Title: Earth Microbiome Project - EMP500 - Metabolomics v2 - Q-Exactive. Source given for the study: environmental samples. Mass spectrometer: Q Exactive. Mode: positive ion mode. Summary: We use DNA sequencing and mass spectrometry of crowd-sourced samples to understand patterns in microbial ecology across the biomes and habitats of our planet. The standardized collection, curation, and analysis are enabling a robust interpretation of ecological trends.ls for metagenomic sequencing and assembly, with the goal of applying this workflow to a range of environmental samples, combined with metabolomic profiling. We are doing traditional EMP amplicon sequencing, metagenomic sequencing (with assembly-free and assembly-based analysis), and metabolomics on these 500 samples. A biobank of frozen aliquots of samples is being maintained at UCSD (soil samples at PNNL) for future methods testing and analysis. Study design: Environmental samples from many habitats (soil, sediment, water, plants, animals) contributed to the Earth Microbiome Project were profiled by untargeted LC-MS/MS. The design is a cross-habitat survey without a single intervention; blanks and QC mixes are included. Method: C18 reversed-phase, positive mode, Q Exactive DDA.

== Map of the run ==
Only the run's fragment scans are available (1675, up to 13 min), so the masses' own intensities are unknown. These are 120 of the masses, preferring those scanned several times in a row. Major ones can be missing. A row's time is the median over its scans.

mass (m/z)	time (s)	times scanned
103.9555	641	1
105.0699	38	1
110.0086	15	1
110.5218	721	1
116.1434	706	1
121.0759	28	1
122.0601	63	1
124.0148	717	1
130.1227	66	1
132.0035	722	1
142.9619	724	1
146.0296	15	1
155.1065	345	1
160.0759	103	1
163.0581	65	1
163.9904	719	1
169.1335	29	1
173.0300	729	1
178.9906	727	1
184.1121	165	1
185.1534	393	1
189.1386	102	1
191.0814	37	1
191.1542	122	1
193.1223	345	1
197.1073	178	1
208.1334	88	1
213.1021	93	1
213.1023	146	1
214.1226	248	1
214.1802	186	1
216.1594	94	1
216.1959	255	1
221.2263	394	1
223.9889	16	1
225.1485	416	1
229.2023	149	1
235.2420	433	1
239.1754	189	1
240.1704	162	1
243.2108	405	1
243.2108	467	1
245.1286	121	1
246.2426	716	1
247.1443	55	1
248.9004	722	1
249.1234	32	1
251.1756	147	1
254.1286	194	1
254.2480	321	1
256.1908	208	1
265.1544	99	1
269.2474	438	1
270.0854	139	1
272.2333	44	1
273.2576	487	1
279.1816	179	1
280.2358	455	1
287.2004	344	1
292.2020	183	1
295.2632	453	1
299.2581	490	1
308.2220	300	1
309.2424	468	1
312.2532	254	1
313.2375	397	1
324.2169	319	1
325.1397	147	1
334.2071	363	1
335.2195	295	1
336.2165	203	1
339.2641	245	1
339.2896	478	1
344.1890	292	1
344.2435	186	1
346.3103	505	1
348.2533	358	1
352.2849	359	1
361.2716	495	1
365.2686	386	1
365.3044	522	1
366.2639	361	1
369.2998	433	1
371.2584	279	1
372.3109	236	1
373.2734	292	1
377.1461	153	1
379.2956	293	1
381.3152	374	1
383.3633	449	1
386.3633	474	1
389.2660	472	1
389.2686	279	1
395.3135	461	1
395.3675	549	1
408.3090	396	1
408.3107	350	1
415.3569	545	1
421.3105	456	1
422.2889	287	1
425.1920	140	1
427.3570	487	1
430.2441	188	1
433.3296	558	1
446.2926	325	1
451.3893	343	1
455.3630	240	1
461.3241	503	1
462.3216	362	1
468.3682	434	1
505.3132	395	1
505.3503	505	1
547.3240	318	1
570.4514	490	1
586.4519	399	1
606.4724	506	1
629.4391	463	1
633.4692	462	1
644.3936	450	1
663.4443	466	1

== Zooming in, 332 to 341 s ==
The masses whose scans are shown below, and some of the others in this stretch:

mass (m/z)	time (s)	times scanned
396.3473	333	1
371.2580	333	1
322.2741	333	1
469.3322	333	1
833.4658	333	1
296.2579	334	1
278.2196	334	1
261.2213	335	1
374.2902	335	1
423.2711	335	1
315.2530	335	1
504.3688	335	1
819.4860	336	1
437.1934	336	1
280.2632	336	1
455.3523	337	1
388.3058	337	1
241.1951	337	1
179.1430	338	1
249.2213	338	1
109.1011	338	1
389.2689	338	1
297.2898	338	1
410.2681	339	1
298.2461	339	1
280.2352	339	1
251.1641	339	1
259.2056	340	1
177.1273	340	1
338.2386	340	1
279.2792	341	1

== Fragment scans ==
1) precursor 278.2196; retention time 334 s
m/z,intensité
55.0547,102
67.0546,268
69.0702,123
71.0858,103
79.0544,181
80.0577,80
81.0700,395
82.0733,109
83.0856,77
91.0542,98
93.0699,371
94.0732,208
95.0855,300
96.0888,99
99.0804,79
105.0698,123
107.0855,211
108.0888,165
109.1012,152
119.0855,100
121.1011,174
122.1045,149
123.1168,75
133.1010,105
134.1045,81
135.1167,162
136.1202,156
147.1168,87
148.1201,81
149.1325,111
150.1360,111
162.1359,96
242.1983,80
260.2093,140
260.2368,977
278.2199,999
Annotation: The ion is C18H29O2+. The selected precursor is its M+1 isotope peak.

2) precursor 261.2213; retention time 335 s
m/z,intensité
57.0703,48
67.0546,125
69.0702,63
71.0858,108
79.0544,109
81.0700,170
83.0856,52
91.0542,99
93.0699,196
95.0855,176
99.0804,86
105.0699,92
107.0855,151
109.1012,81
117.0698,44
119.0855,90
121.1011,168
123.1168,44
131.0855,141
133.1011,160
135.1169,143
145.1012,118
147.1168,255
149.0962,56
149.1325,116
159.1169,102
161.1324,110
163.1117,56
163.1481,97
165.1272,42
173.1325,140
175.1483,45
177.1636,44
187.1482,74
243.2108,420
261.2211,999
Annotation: The ion is C18H29O+. Likely class: Fatty Acyls.
Peaks: 57.0703 C4H9+ | 67.0546 C5H7+ | 69.0702 C5H9+ | 71.0858 C5H11+ | 79.0544 C6H7+ | 81.0700 C6H9+ | 83.0856 C6H11+ | 91.0542 C7H7+ | 93.0699 C7H9+ | 95.0855 C7H11+ | 99.0804 C6H11O+ | 105.0699 C8H9+ | 107.0855 C8H11+ | 109.1012 C8H13+ | 117.0698 C9H9+ | 119.0855 C9H11+ | 123.1168 C9H15+ | 131.0855 C10H11+ | 133.1011 C10H13+ | 135.1169 C10H15+ | 145.1012 C11H13+ | 147.1168 C11H15+ | 149.0962 C10H13O+ | 149.1325 C11H17+ | 159.1169 C12H15+ | 161.1324 C12H17+ | 163.1117 C11H15O+ | 163.1481 C12H19+ | 165.1272 C11H17O+ | 173.1325 C13H17+ | 175.1483 C13H19+ | 177.1636 C13H21+ | 187.1482 C14H19+ | 243.2108 C18H27+ | 261.2211 C18H29O+ (precursor)

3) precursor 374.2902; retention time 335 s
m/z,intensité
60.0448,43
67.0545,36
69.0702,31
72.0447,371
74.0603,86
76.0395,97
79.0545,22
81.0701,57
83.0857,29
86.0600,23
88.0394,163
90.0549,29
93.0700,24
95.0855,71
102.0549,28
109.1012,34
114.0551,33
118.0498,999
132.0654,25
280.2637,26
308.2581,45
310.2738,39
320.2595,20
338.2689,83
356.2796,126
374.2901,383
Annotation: Likely formula C20H39NO5 ([M+H]+, ion C20H40NO5+).
Peaks: 60.0448 C2H6NO+ | 72.0447 C3H6NO+ | 74.0603 C3H8NO+ | 76.0395 C2H6NO2+ | 81.0701 C6H9+ | 88.0394 C3H6NO2+ | 95.0855 C7H11+ | 118.0498 C4H8NO3+ | 308.2581 C19H34NO2+ | 338.2689 C20H36NO3+ | 356.2796 C20H38NO4+ | 374.2901 C20H40NO5+ (precursor)

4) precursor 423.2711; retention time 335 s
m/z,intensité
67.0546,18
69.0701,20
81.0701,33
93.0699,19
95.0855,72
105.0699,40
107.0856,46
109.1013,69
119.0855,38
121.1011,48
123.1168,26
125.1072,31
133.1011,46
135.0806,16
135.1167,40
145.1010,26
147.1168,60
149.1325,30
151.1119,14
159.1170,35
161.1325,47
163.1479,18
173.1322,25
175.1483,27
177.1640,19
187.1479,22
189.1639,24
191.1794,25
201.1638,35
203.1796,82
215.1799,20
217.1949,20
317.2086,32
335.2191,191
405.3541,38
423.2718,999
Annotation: Tentative composition C22H40NaO6+.
Peaks: 67.0546 C5H7+ | 69.0701 C5H9+ | 81.0701 C6H9+ | 93.0699 C7H9+ | 95.0855 C7H11+ | 105.0699 C8H9+ | 107.0856 C8H11+ | 109.1013 C8H13+ | 119.0855 C9H11+ | 123.1168 C9H15+ | 133.1011 C10H13+ | 135.0806 C9H11O+ | 135.1167 C10H15+ | 145.1010 C11H13+ | 147.1168 C11H15+ | 149.1325 C11H17+ | 151.1119 C10H15O+ | 159.1170 C12H15+ | 161.1325 C12H17+ | 163.1479 C12H19+ | 173.1322 C13H17+ | 175.1483 C13H19+ | 177.1640 C13H21+ | 187.1479 C14H19+ | 189.1639 C14H21+ | 191.1794 C14H23+ | 201.1638 C15H21+ | 203.1796 C15H23+ | 215.1799 C16H23+ | 217.1949 C16H25+ | 317.2086 C18H30NaO3+ | 335.2191 C18H32NaO4+ | 423.2718 C22H40NaO6+ (precursor)

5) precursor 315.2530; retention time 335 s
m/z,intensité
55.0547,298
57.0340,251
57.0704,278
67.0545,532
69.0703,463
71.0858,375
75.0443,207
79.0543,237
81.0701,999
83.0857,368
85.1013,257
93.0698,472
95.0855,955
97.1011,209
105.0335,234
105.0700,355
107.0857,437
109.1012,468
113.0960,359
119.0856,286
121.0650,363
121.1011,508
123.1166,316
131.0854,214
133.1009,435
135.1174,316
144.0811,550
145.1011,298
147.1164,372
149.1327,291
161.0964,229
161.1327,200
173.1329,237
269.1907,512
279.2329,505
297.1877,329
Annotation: Likely formula C18H34O4 ([M+H]+, ion C18H35O4+).
Peaks: 55.0547 C4H7+ | 57.0340 C3H5O+ | 57.0704 C4H9+ | 67.0545 C5H7+ | 69.0703 C5H9+ | 71.0858 C5H11+ | 75.0443 C3H7O2+ | 79.0543 C6H7+ | 81.0701 C6H9+ | 83.0857 C6H11+ | 85.1013 C6H13+ | 93.0698 C7H9+ | 95.0855 C7H11+ | 97.1011 C7H13+ | 105.0335 C7H5O+ | 105.0700 C8H9+ | 107.0857 C8H11+ | 109.1012 C8H13+ | 113.0960 C7H13O+ | 119.0856 C9H11+ | 121.0650 C8H9O+ | 123.1166 C9H15+ | 131.0854 C10H11+ | 133.1009 C10H13+ | 135.1174 C10H15+ | 145.1011 C11H13+ | 147.1164 C11H15+ | 149.1327 C11H17+ | 161.0964 C11H13O+ | 161.1327 C12H17+ | 173.1329 C13H17+

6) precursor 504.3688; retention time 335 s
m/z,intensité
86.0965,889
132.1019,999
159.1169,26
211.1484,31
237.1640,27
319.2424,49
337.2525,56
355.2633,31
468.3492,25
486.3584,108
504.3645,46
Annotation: Likely formula C30H49NO5 ([M+H]+, ion C30H50NO5+). Likely class: Steroids and steroid derivatives.
Candidates for C30H49NO5 [M+H]+, with the chance of each: 7-oxoisoleucinolithocholic acid, CCC(C)C(NC(=O)CCC(C)C1CCC2C3C(=O)CC4CC(O)CCC4(C)C3CCC12C)C(=O)O: 24% | 7-oxoleucinolithocholic acid, CC(C)CC(NC(=O)CCC(C)C1CCC2C3C(=O)CC4CC(O)CCC4(C)C3CCC12C)C(=O)O: 15% | none of these: 61%
Peaks: 86.0965 C5H12N+ | 132.1019 C6H14NO2+ | 486.3584 C30H48NO4+ | 504.3645 C30H50NO5+ (precursor)

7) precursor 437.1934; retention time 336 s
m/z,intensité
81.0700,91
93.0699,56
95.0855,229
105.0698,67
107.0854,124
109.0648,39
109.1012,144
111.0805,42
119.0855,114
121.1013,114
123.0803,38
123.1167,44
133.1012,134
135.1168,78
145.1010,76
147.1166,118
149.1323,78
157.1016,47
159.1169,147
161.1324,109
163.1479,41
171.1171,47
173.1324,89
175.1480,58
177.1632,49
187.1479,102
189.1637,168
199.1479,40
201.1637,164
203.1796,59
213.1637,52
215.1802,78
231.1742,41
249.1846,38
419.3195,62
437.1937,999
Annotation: Tentative composition C24H30NaO6+.
Peaks: 81.0700 C6H9+ | 93.0699 C7H9+ | 95.0855 C7H11+ | 105.0698 C8H9+ | 107.0854 C8H11+ | 109.0648 C7H9O+ | 109.1012 C8H13+ | 111.0805 C7H11O+ | 119.0855 C9H11+ | 123.0803 C8H11O+ | 123.1167 C9H15+ | 133.1012 C10H13+ | 135.1168 C10H15+ | 145.1010 C11H13+ | 147.1166 C11H15+ | 149.1323 C11H17+ | 157.1016 C12H13+ | 159.1169 C12H15+ | 161.1324 C12H17+ | 163.1479 C12H19+ | 171.1171 C13H15+ | 173.1324 C13H17+ | 175.1480 C13H19+ | 177.1632 C13H21+ | 187.1479 C14H19+ | 189.1637 C14H21+ | 199.1479 C15H19+ | 201.1637 C15H21+ | 203.1796 C15H23+ | 213.1637 C16H21+ | 215.1802 C16H23+ | 231.1742 C16H23O+ | 249.1846 C16H25O2+ | 437.1937 C24H30NaO6+ (precursor)

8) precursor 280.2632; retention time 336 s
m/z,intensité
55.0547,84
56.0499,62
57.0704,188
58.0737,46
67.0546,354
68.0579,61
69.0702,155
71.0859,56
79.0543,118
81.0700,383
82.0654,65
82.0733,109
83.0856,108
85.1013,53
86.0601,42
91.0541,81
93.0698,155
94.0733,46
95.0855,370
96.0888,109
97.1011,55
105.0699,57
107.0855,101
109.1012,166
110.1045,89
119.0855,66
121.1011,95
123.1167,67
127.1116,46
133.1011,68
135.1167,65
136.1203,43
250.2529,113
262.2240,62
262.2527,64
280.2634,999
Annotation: The ion is C18H34NO+.
Peaks: 55.0547 C4H7+ | 56.0499 C3H6N+ | 57.0704 C4H9+ | 67.0546 C5H7+ | 69.0702 C5H9+ | 71.0859 C5H11+ | 79.0543 C6H7+ | 81.0700 C6H9+ | 82.0654 C5H8N+ | 83.0856 C6H11+ | 85.1013 C6H13+ | 86.0601 C4H8NO+ | 91.0541 C7H7+ | 93.0698 C7H9+ | 95.0855 C7H11+ | 97.1011 C7H13+ | 105.0699 C8H9+ | 107.0855 C8H11+ | 109.1012 C8H13+ | 119.0855 C9H11+ | 123.1167 C9H15+ | 127.1116 C8H15O+ | 133.1011 C10H13+ | 135.1167 C10H15+ | 250.2529 C17H32N+ | 262.2527 C18H32N+ | 280.2634 C18H34NO+ (precursor)

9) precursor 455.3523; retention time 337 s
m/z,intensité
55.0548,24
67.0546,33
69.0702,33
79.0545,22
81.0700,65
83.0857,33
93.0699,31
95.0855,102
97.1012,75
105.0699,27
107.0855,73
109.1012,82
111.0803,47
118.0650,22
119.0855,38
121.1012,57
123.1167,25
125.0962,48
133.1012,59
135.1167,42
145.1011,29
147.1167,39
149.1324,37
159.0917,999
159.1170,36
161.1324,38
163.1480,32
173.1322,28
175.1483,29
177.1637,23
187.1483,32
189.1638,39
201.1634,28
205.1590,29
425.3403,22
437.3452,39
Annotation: The ion is C30H47O3+. Some main peaks are unassigned, so the spectrum may be mixed.

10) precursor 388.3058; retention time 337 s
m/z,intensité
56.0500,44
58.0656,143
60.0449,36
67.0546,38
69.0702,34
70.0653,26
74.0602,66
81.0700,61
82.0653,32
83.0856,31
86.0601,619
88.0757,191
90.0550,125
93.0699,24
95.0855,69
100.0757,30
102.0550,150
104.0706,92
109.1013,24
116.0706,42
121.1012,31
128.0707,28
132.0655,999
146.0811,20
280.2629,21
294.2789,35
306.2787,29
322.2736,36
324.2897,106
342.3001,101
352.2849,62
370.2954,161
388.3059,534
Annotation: Likely formula C21H41NO5 ([M+H]+, ion C21H42NO5+).
Peaks: 56.0500 C3H6N+ | 58.0656 C3H8N+ | 74.0602 C3H8NO+ | 81.0700 C6H9+ | 86.0601 C4H8NO+ | 88.0757 C4H10NO+ | 90.0550 C3H8NO2+ | 95.0855 C7H11+ | 102.0550 C4H8NO2+ | 104.0706 C4H10NO2+ | 116.0706 C5H10NO2+ | 132.0655 C5H10NO3+ | 324.2897 C20H38NO2+ | 342.3001 C20H40NO3+ | 352.2849 C21H38NO3+ | 370.2954 C21H40NO4+ | 388.3059 C21H42NO5+ (precursor)

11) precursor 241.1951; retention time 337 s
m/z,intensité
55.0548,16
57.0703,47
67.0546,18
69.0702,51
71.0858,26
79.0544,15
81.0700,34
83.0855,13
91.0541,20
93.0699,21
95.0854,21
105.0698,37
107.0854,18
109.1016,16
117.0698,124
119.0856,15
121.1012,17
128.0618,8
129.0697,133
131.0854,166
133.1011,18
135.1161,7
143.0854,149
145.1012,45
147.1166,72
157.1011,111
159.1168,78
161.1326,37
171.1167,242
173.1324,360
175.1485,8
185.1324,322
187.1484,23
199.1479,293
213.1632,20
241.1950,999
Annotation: The ion is C18H25+.
Peaks: 55.0548 C4H7+ | 57.0703 C4H9+ | 67.0546 C5H7+ | 69.0702 C5H9+ | 71.0858 C5H11+ | 79.0544 C6H7+ | 81.0700 C6H9+ | 91.0541 C7H7+ | 93.0699 C7H9+ | 95.0854 C7H11+ | 105.0698 C8H9+ | 107.0854 C8H11+ | 109.1016 C8H13+ | 117.0698 C9H9+ | 119.0856 C9H11+ | 129.0697 C10H9+ | 131.0854 C10H11+ | 133.1011 C10H13+ | 143.0854 C11H11+ | 145.1012 C11H13+ | 147.1166 C11H15+ | 157.1011 C12H13+ | 159.1168 C12H15+ | 161.1326 C12H17+ | 171.1167 C13H15+ | 173.1324 C13H17+ | 185.1324 C14H17+ | 187.1484 C14H19+ | 199.1479 C15H19+ | 213.1632 C16H21+ | 241.1950 C18H25+ (precursor)

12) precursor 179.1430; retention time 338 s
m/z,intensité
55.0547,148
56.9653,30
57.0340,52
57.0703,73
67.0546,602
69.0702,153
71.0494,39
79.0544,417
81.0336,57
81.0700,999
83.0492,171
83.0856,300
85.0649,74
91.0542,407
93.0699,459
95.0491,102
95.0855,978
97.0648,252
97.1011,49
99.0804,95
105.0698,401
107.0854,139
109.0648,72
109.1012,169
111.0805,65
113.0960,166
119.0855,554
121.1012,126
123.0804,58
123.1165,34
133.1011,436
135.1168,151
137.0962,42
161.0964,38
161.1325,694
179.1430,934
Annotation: The ion is C12H19O+.
Peaks: 55.0547 C4H7+ | 57.0340 C3H5O+ | 57.0703 C4H9+ | 67.0546 C5H7+ | 69.0702 C5H9+ | 79.0544 C6H7+ | 81.0336 C5H5O+ | 81.0700 C6H9+ | 83.0492 C5H7O+ | 83.0856 C6H11+ | 85.0649 C5H9O+ | 91.0542 C7H7+ | 93.0699 C7H9+ | 95.0491 C6H7O+ | 95.0855 C7H11+ | 97.0648 C6H9O+ | 97.1011 C7H13+ | 99.0804 C6H11O+ | 105.0698 C8H9+ | 107.0854 C8H11+ | 109.0648 C7H9O+ | 109.1012 C8H13+ | 111.0805 C7H11O+ | 113.0960 C7H13O+ | 119.0855 C9H11+ | 123.0804 C8H11O+ | 133.1011 C10H13+ | 135.1168 C10H15+ | 137.0962 C9H13O+ | 161.1325 C12H17+ | 179.1430 C12H19O+ (precursor)

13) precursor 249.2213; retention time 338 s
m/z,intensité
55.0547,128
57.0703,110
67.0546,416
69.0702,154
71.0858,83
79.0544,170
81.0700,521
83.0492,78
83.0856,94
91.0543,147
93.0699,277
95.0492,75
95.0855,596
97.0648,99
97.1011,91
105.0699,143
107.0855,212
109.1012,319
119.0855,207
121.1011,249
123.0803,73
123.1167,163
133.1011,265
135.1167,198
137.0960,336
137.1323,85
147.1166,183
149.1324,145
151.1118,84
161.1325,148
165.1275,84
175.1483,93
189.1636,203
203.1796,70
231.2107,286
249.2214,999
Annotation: The ion is C17H29O+.
Peaks: 55.0547 C4H7+ | 57.0703 C4H9+ | 67.0546 C5H7+ | 69.0702 C5H9+ | 71.0858 C5H11+ | 79.0544 C6H7+ | 81.0700 C6H9+ | 83.0492 C5H7O+ | 83.0856 C6H11+ | 91.0543 C7H7+ | 93.0699 C7H9+ | 95.0492 C6H7O+ | 95.0855 C7H11+ | 97.0648 C6H9O+ | 97.1011 C7H13+ | 105.0699 C8H9+ | 107.0855 C8H11+ | 109.1012 C8H13+ | 119.0855 C9H11+ | 123.0803 C8H11O+ | 123.1167 C9H15+ | 133.1011 C10H13+ | 135.1167 C10H15+ | 137.0960 C9H13O+ | 137.1323 C10H17+ | 147.1166 C11H15+ | 149.1324 C11H17+ | 151.1118 C10H15O+ | 161.1325 C12H17+ | 165.1275 C11H17O+ | 175.1483 C13H19+ | 189.1636 C14H21+ | 203.1796 C15H23+ | 231.2107 C17H27+ | 249.2214 C17H29O+ (precursor)

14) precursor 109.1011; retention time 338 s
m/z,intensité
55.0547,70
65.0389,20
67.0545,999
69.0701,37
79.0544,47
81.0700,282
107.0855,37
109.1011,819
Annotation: The ion is C8H13+.
Peaks: 55.0547 C4H7+ | 67.0545 C5H7+ | 79.0544 C6H7+ | 81.0700 C6H9+ | 109.1011 C8H13+ (precursor)

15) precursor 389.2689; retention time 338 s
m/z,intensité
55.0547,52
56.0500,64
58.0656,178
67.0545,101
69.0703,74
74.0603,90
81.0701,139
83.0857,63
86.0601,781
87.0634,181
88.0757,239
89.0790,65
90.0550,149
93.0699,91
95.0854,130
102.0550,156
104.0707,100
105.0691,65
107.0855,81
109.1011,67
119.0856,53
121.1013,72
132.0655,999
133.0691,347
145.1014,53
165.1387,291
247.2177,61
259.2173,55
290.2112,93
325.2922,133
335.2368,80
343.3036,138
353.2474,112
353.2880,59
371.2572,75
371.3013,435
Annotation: Tentative composition C24H37O4+.

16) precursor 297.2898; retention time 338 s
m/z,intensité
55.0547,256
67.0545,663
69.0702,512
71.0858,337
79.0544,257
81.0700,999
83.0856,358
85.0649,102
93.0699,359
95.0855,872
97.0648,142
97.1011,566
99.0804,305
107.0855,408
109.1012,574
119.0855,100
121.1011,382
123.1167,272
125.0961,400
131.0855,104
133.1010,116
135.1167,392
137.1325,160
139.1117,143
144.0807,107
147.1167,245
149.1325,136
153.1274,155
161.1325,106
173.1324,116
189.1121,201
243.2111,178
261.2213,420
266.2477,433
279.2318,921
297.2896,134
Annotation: Tentative composition C18H37N2O+. Another ion of the same compound would help confirm this.
Peaks: 55.0547 C4H7+ | 67.0545 C5H7+ | 69.0702 C5H9+ | 71.0858 C5H11+ | 79.0544 C6H7+ | 81.0700 C6H9+ | 83.0856 C6H11+ | 85.0649 C5H9O+ | 93.0699 C7H9+ | 95.0855 C7H11+ | 97.0648 C6H9O+ | 97.1011 C7H13+ | 99.0804 C6H11O+ | 107.0855 C8H11+ | 109.1012 C8H13+ | 119.0855 C9H11+ | 123.1167 C9H15+ | 125.0961 C8H13O+ | 131.0855 C10H11+ | 133.1010 C10H13+ | 135.1167 C10H15+ | 137.1325 C10H17+ | 139.1117 C9H15O+ | 147.1167 C11H15+ | 149.1325 C11H17+ | 153.1274 C10H17O+ | 161.1325 C12H17+ | 266.2477 C17H32NO+ | 297.2896 C18H37N2O+ (precursor)

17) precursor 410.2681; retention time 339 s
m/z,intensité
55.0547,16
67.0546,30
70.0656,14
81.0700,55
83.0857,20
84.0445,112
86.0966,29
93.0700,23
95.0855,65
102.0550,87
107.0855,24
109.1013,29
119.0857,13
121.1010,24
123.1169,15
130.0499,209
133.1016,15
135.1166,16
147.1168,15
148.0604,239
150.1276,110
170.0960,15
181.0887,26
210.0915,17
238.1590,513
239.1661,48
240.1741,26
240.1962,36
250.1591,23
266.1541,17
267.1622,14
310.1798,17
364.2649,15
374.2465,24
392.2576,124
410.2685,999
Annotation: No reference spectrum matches. No formula scored well. Losses from the precursor: H2O to 392.2576. Fragments with one fitting formula: 150.1276 C10H16N+, 148.0604 C5H10NO4+, 130.0499 C5H8NO3+, 109.1013 C8H13+, 102.0550 C4H8NO2+, 95.0855 C7H11+, 86.0966 C5H12N+, 84.0445 C4H6NO+, 81.0700 C6H9+, 67.0546 C5H7+. Commonly read as 84.0445 (glutamate or glutamine fragment), though other structures fit.

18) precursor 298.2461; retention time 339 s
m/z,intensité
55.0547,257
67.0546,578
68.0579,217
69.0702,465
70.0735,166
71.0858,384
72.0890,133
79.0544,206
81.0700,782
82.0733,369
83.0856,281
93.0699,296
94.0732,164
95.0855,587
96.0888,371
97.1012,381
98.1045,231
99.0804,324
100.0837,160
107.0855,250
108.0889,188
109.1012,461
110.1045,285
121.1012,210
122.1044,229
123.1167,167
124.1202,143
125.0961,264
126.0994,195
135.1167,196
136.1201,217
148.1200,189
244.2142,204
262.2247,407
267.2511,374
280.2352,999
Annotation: The ion is C18H33O3+. The selected precursor is its M+1 isotope peak.

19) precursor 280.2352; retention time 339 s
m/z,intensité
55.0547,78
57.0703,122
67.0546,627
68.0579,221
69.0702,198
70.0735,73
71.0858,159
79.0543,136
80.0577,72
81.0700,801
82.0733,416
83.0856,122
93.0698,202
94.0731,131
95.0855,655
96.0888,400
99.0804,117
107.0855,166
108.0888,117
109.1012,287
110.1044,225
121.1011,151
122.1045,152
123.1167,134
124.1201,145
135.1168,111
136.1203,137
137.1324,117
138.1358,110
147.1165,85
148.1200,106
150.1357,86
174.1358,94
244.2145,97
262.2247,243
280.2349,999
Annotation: The ion is C18H31O2+. Likely class: Fatty Acyls. The selected precursor is its M+1 isotope peak.

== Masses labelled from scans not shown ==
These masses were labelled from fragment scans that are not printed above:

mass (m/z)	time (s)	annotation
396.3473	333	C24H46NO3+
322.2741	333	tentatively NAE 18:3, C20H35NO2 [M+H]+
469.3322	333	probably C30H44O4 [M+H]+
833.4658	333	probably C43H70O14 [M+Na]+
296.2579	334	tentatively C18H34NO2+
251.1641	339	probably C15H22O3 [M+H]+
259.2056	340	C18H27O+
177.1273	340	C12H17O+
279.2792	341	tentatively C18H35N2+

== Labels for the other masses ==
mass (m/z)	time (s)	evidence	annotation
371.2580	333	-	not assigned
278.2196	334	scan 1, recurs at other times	perhaps an isotope peak of C18H29O2+ (perhaps background, or a peak's tail)
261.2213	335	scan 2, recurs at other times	C18H29O+ (perhaps background, or a peak's tail)
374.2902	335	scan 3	probably C20H39NO5 [M+H]+
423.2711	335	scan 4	tentatively C22H40NaO6+
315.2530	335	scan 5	probably C18H34O4 [M+H]+
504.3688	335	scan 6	probably C30H49NO5 [M+H]+
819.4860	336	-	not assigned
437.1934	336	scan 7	tentatively C24H30NaO6+
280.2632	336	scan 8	C18H34NO+
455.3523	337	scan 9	probably C30H47O3+ (the spectrum may be mixed)
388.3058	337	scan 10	probably C21H41NO5 [M+H]+
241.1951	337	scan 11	C18H25+
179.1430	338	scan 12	C12H19O+
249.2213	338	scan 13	C17H29O+
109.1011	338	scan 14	C8H13+
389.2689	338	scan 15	tentatively C24H37O4+
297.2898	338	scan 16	tentatively C18H37N2O+
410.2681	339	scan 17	not assigned
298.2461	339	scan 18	perhaps an isotope peak of C18H33O3+
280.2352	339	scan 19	perhaps an isotope peak of C18H31O2+
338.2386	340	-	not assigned